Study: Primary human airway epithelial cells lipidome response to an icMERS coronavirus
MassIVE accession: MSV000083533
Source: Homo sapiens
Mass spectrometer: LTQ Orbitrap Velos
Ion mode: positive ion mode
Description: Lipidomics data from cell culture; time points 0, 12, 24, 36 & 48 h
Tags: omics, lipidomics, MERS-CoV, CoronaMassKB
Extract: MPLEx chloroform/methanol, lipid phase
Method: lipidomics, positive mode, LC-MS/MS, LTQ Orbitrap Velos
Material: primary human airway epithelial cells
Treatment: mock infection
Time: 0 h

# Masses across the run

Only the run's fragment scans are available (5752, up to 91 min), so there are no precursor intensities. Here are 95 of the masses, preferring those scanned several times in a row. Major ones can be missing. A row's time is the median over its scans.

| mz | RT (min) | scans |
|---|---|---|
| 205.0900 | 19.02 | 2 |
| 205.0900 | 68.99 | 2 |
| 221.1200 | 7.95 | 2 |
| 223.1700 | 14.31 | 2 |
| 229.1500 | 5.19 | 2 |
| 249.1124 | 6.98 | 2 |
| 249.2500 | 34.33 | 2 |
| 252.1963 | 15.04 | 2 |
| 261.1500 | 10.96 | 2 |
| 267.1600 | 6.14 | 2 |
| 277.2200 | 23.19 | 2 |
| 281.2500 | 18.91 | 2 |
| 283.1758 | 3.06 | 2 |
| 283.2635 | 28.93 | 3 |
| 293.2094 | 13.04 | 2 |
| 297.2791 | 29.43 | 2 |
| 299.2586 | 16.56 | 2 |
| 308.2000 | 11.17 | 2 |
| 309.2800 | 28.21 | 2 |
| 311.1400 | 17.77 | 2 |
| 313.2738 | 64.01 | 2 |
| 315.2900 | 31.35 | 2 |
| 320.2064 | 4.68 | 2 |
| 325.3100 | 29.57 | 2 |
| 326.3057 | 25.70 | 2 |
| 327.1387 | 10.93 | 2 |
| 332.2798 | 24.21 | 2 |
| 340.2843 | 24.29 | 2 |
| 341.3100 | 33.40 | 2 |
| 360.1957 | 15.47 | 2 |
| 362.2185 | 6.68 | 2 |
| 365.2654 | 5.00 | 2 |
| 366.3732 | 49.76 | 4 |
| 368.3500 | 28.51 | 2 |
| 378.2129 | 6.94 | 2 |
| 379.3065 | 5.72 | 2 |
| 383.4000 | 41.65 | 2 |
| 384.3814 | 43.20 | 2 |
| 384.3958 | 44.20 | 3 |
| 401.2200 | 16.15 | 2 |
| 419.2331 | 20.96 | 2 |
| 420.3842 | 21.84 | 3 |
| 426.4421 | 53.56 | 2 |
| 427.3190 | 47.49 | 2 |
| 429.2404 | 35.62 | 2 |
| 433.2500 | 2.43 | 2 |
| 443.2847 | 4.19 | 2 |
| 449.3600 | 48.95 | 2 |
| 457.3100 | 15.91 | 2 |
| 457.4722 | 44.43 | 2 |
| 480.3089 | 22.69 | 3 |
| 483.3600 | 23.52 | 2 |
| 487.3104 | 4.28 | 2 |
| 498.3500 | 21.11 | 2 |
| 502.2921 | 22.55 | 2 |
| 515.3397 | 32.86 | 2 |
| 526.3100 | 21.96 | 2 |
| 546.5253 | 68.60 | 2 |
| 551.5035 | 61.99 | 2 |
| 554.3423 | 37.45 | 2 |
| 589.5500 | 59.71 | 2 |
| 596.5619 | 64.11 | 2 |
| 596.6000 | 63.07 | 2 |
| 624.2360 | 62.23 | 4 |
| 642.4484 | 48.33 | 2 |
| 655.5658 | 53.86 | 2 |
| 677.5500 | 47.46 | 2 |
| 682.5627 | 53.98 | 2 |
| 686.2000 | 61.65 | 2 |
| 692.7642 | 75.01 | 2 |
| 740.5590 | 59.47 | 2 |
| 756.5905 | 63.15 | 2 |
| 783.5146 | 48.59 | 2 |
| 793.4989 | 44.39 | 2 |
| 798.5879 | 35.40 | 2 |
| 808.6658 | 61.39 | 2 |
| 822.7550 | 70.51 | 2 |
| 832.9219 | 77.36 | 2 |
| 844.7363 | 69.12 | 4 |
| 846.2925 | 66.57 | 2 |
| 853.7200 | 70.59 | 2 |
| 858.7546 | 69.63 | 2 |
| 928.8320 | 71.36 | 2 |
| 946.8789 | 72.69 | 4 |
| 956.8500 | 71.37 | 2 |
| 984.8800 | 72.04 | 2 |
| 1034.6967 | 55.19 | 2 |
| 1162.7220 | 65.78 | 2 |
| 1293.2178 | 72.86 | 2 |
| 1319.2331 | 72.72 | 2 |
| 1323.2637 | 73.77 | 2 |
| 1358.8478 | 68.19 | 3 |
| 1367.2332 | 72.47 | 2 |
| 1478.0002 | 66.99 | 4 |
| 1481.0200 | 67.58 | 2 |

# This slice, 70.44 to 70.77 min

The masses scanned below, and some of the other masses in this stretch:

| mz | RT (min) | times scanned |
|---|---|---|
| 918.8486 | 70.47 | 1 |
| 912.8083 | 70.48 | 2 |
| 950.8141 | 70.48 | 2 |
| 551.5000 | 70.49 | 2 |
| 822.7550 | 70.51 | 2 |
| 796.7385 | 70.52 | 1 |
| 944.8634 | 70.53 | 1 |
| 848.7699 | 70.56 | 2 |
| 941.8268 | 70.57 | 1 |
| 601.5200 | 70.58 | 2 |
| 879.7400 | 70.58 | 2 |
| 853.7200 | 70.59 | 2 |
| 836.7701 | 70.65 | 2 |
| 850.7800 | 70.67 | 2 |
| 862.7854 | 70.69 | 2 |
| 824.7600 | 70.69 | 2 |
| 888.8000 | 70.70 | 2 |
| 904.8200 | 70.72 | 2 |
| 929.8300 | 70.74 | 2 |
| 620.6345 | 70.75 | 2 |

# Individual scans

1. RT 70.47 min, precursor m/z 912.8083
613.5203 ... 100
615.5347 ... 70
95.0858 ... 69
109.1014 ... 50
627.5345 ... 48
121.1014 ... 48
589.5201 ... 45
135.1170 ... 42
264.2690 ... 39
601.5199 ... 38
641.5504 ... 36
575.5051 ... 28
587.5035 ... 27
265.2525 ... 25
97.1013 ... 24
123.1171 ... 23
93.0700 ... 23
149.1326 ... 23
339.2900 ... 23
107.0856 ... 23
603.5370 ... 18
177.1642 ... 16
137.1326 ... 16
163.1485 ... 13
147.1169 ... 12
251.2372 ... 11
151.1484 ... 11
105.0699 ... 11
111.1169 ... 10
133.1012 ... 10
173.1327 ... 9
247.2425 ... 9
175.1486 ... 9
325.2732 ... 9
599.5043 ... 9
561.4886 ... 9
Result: The ion is C58H106NO6+. Class: Glycerolipids.
Peaks:
  93.0700 C7H9+
  95.0858 C7H11+
  97.1013 C7H13+
  105.0699 C8H9+
  107.0856 C8H11+
  109.1014 C8H13+
  111.1169 C8H15+
  121.1014 C9H13+
  123.1171 C9H15+
  133.1012 C10H13+
  135.1170 C10H15+
  137.1326 C10H17+
  147.1169 C11H15+
  149.1326 C11H17+
  151.1484 C11H19+
  163.1485 C12H19+
  173.1327 C13H17+
  175.1486 C13H19+
  177.1642 C13H21+
  247.2425 C18H31+
  251.2372 C17H31O+
  264.2690 C18H34N+
  265.2525 C18H33O+
  325.2732 C20H37O3+
  339.2900 C21H39O3+
  561.4886 C36H65O4+
  575.5051 C37H67O4+
  587.5035 C38H67O4+
  589.5201 C38H69O4+
  599.5043 C39H67O4+
  601.5199 C39H69O4+
  603.5370 C39H71O4+
  613.5203 C40H69O4+
  615.5347 C40H71O4+
  627.5345 C41H71O4+
  641.5504 C42H73O4+

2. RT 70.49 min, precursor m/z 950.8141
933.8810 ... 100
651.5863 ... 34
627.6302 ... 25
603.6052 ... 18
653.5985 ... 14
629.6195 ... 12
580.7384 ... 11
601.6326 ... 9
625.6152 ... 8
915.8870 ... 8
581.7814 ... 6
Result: Tentative composition C61H108NO6+.

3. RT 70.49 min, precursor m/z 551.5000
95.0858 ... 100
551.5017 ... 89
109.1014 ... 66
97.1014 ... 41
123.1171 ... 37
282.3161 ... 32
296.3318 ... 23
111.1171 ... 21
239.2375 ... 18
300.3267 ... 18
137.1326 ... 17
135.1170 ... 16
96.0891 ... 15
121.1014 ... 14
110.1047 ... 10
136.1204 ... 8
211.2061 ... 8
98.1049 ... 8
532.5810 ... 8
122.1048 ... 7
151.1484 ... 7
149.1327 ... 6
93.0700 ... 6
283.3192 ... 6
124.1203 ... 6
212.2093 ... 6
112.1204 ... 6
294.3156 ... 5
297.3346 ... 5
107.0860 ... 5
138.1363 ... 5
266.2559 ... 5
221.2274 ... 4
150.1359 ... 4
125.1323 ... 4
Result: Low-mass fragments fit 151.1484 C11H19+, 149.1327 C11H17+, 137.1326 C10H17+, 135.1170 C10H15+, 123.1171 C9H15+, 121.1014 C9H13+, 111.1171 C8H15+, 109.1014 C8H13+, 97.1014 C7H13+, 95.0858 C7H11+, 93.0700 C7H9+. Formula: undetermined. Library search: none.

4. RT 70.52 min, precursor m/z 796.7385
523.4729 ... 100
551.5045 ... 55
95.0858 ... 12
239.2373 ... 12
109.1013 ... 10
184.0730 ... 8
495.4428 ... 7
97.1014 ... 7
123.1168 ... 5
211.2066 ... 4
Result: triacylglycerol; TG 46:0; C49H94O6; [M+NH4]+.
Peaks:
  95.0858 C7H11+
  97.1014 C7H13+
  109.1013 C8H13+
  123.1168 C9H15+
  211.2066 C14H27O+
  239.2373 C16H31O+
  495.4428 C31H59O4+
  523.4729 C33H63O4+
  551.5045 C35H67O4+

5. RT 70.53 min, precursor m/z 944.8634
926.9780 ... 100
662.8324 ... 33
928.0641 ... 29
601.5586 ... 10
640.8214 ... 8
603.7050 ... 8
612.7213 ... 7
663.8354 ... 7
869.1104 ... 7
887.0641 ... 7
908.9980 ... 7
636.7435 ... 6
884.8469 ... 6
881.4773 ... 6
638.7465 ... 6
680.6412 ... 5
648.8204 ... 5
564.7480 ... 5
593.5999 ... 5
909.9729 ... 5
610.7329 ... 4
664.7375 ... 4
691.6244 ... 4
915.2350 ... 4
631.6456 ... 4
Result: Tentative composition C60H114NO6+. Much of the strong signal is not assigned to this ion.

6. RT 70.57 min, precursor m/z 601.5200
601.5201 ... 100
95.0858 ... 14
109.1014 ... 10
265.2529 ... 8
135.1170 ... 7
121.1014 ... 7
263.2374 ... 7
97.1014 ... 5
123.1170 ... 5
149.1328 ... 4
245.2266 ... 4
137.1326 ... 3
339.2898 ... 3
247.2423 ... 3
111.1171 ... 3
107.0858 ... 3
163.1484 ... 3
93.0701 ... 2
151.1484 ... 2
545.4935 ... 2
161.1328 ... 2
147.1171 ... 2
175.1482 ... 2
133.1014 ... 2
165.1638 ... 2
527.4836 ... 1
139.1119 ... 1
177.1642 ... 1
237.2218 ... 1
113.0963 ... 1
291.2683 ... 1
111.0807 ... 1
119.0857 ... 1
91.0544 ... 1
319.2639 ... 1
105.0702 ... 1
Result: Ion C39H69O4+, likely [M+H-H2O]+ of C39H70O5; structure open.
Peaks:
  91.0544 C7H7+
  93.0701 C7H9+
  95.0858 C7H11+
  97.1014 C7H13+
  105.0702 C8H9+
  107.0858 C8H11+
  109.1014 C8H13+
  111.0807 C7H11O+
  111.1171 C8H15+
  113.0963 C7H13O+
  119.0857 C9H11+
  121.1014 C9H13+
  123.1170 C9H15+
  133.1014 C10H13+
  135.1170 C10H15+
  137.1326 C10H17+
  139.1119 C9H15O+
  147.1171 C11H15+
  149.1328 C11H17+
  151.1484 C11H19+
  161.1328 C12H17+
  163.1484 C12H19+
  165.1638 C12H21+
  175.1482 C13H19+
  177.1642 C13H21+
  237.2218 C16H29O+
  245.2266 C18H29+
  247.2423 C18H31+
  263.2374 C18H31O+
  265.2529 C18H33O+
  291.2683 C20H35O+
  319.2639 C21H35O2+
  339.2898 C21H39O3+
  527.4836 C36H63O2+ (loss of C3H6O2)
  545.4935 C36H65O3+ (loss of C3H4O)
  601.5201 precursor

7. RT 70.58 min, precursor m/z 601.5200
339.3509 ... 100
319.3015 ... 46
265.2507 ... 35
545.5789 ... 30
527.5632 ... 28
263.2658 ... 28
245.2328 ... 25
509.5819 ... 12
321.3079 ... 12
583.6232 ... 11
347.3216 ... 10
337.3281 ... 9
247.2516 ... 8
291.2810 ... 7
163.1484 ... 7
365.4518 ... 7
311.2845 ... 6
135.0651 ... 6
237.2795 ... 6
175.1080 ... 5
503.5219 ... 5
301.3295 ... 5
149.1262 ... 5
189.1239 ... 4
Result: Tentative composition C39H69O4+.

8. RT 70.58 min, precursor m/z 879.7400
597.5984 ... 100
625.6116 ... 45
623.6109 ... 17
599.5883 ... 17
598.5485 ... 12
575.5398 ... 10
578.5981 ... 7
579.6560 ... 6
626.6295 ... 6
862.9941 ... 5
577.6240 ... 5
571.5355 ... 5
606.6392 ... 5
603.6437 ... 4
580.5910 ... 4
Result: Ion C55H100NaO6+, likely [M+Na]+ of C55H100O6; structure open. Class: Glycerolipids. A better scan would help confirm this.
Peaks:
  603.6437 C42H83O+
  625.6116 C40H81O4+

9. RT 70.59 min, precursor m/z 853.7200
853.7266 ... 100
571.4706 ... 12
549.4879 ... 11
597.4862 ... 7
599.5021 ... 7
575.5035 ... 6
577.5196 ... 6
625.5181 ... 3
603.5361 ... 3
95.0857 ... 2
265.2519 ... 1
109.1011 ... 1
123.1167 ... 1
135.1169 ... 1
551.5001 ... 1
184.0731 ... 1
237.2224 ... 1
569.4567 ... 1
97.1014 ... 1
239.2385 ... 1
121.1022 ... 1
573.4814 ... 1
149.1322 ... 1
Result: Tentative composition C53H98NaO6+.
Peaks:
  95.0857 C7H11+
  97.1014 C7H13+
  109.1011 C8H13+
  121.1022 C9H13+
  123.1167 C9H15+
  135.1169 C10H15+
  149.1322 C11H17+
  237.2224 C16H29O+
  239.2385 C16H31O+
  551.5001 C33H68NaO4+
  569.4567 C35H62NaO4+
  597.4862 C37H66NaO4+
  625.5181 C39H70NaO4+
  853.7266 precursor

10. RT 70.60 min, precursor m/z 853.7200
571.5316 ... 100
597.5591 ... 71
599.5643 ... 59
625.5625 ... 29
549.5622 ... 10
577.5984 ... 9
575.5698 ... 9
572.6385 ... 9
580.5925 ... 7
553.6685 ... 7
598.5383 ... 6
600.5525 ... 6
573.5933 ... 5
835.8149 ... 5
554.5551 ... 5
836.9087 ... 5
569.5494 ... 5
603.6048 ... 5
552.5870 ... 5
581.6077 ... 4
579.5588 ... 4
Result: Tentative composition C53H98NaO6+.
Peaks:
  549.5622 C37H73O2+
  569.5494 C36H73O4+
  571.5316 C35H71O5+
  573.5933 C38H78NaO+
  599.5643 C37H75O5+
  603.6048 C39H80NaO2+

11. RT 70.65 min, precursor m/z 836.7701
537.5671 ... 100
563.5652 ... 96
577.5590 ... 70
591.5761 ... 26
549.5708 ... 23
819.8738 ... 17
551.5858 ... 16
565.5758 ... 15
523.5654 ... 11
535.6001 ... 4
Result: The ion is C52H102NO6+. A better scan would help confirm this.

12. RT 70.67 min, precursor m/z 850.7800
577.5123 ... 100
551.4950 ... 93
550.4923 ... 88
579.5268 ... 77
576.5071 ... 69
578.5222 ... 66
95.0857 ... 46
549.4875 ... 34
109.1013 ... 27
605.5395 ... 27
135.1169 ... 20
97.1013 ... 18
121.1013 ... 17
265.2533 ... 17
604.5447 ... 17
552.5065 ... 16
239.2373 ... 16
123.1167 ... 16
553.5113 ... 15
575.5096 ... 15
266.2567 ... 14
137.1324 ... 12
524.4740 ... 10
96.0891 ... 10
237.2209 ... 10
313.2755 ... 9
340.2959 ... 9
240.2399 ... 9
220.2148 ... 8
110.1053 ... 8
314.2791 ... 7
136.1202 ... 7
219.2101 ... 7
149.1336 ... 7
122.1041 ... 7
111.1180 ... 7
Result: Tentative composition C53H102NO6+. What was isolated is the M+2 isotope of that ion.

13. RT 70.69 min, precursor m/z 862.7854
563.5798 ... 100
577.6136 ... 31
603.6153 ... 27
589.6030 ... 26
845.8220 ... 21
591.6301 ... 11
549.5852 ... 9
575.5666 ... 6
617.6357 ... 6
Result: Tentative composition C54H104NO6+. A better scan would help confirm this.
Peaks:
  563.5798 C38H75O2+

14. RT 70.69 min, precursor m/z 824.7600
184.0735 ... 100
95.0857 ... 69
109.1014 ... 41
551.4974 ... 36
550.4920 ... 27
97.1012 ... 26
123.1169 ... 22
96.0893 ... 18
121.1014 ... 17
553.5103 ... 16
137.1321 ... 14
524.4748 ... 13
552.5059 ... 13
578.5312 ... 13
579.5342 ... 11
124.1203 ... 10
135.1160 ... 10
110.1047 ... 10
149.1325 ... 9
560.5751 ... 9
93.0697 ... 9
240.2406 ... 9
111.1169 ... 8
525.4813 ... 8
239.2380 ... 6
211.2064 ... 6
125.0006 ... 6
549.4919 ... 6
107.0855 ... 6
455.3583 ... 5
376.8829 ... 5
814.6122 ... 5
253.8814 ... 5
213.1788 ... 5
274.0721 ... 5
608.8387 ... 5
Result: Low-mass fragments fit 149.1325 C11H17+, 137.1321 C10H17+, 123.1169 C9H15+, 121.1014 C9H13+, 111.1169 C8H15+, 109.1014 C8H13+, 107.0855 C8H11+, 97.1012 C7H13+, 95.0857 C7H11+, 93.0697 C7H9+. Formula: undetermined. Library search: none.

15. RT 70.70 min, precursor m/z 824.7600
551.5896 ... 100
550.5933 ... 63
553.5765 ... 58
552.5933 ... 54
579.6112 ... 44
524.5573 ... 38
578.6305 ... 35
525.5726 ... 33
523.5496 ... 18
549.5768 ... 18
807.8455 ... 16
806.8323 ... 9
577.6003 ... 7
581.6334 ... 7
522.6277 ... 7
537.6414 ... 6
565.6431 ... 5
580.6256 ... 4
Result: Tentative composition C51H100NO6+. What was isolated is the M+2 isotope of that ion.

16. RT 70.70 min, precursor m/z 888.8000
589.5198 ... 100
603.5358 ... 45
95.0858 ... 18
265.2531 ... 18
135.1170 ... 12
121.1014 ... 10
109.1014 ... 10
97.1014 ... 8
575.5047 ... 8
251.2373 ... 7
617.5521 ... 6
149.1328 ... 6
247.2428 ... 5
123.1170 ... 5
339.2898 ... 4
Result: [M+NH4]+ of TG 53:3, C56H102O6 (rule-based lipid annotation).
Peaks:
  95.0858 C7H11+
  97.1014 C7H13+
  109.1014 C8H13+
  121.1014 C9H13+
  123.1170 C9H15+
  135.1170 C10H15+
  149.1328 C11H17+
  247.2428 C18H31+
  251.2373 C17H31O+
  265.2531 C18H33O+
  339.2898 C21H39O3+
  575.5047 C37H67O4+
  589.5198 C38H69O4+
  603.5358 C39H71O4+
  617.5521 C40H73O4+

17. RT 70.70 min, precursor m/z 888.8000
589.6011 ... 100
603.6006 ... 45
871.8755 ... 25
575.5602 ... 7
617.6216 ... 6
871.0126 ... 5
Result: Tentative composition C56H106NO6+.

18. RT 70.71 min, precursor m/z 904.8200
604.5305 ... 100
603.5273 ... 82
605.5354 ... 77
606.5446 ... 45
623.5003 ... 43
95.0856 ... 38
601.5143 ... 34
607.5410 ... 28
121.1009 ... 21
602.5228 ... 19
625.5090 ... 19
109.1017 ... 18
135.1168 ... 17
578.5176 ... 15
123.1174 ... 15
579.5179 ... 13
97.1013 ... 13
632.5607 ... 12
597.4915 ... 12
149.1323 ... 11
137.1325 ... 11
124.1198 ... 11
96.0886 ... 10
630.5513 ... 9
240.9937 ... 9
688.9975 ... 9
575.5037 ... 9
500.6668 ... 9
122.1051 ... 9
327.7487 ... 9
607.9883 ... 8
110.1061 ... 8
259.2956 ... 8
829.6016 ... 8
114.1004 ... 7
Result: Low-mass fragments fit 149.1323 C11H17+, 137.1325 C10H17+, 135.1168 C10H15+, 123.1174 C9H15+, 121.1009 C9H13+, 109.1017 C8H13+, 97.1013 C7H13+, 95.0856 C7H11+. Formula: undetermined. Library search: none.

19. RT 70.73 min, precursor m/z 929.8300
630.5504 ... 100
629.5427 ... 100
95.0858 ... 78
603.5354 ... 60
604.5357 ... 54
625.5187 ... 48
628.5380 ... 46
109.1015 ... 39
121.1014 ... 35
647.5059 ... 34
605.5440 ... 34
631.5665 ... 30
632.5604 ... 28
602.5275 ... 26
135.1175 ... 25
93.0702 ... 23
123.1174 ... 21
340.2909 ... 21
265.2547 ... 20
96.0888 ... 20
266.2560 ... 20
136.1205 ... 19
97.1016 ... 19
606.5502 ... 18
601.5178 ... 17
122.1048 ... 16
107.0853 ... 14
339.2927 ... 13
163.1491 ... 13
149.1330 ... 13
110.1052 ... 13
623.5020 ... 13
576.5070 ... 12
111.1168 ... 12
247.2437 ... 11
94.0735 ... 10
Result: Tentative composition C58H109N2O6+. This ion alone may not settle the call.
Peaks:
  93.0702 C7H9+
  95.0858 C7H11+
  97.1016 C7H13+
  107.0853 C8H11+
  109.1015 C8H13+
  111.1168 C8H15+
  121.1014 C9H13+
  123.1174 C9H15+
  135.1175 C10H15+
  149.1330 C11H17+
  163.1491 C12H19+
  247.2437 C18H31+
  339.2927 C24H37N+•
  602.5275 C39H70O4+•
  603.5354 C39H71O4+
  605.5440 C34H73N2O6+
  606.5502 C38H72NO4+
  623.5020 C36H67N2O6+
  625.5187 C36H69N2O6+
  630.5504 C40H72NO4+
  632.5604 C40H74NO4+

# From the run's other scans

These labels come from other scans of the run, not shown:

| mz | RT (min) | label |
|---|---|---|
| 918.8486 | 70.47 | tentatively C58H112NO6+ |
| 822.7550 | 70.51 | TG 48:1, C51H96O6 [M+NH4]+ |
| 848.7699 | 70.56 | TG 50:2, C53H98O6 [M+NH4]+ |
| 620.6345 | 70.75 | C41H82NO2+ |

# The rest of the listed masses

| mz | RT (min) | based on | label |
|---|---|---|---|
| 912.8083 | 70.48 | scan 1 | C58H106NO6+ |
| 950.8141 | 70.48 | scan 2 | tentatively C61H108NO6+ |
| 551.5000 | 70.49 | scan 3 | unassigned |
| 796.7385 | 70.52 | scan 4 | TG 46:0, C49H94O6 [M+NH4]+ |
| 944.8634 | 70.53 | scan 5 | tentatively C60H114NO6+ (the spectrum may be mixed) |
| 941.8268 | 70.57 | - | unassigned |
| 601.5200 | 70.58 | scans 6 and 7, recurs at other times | probably C39H70O5 [M+H-H2O]+ (perhaps background, or a peak's tail) |
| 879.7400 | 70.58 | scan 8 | probably C55H100O6 [M+Na]+ |
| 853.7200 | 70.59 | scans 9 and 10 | tentatively C53H98NaO6+ |
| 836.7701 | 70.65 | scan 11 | probably C52H102NO6+ |
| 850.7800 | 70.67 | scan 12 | perhaps an isotope peak of C53H102NO6+ |
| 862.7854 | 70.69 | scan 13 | tentatively C54H104NO6+ |
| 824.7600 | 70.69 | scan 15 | perhaps an isotope peak of C51H100NO6+ |
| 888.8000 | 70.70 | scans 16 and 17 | TG 53:3, C56H102O6 [M+NH4]+ |
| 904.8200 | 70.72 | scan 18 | unassigned |
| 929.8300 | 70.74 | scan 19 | tentatively C58H109N2O6+ |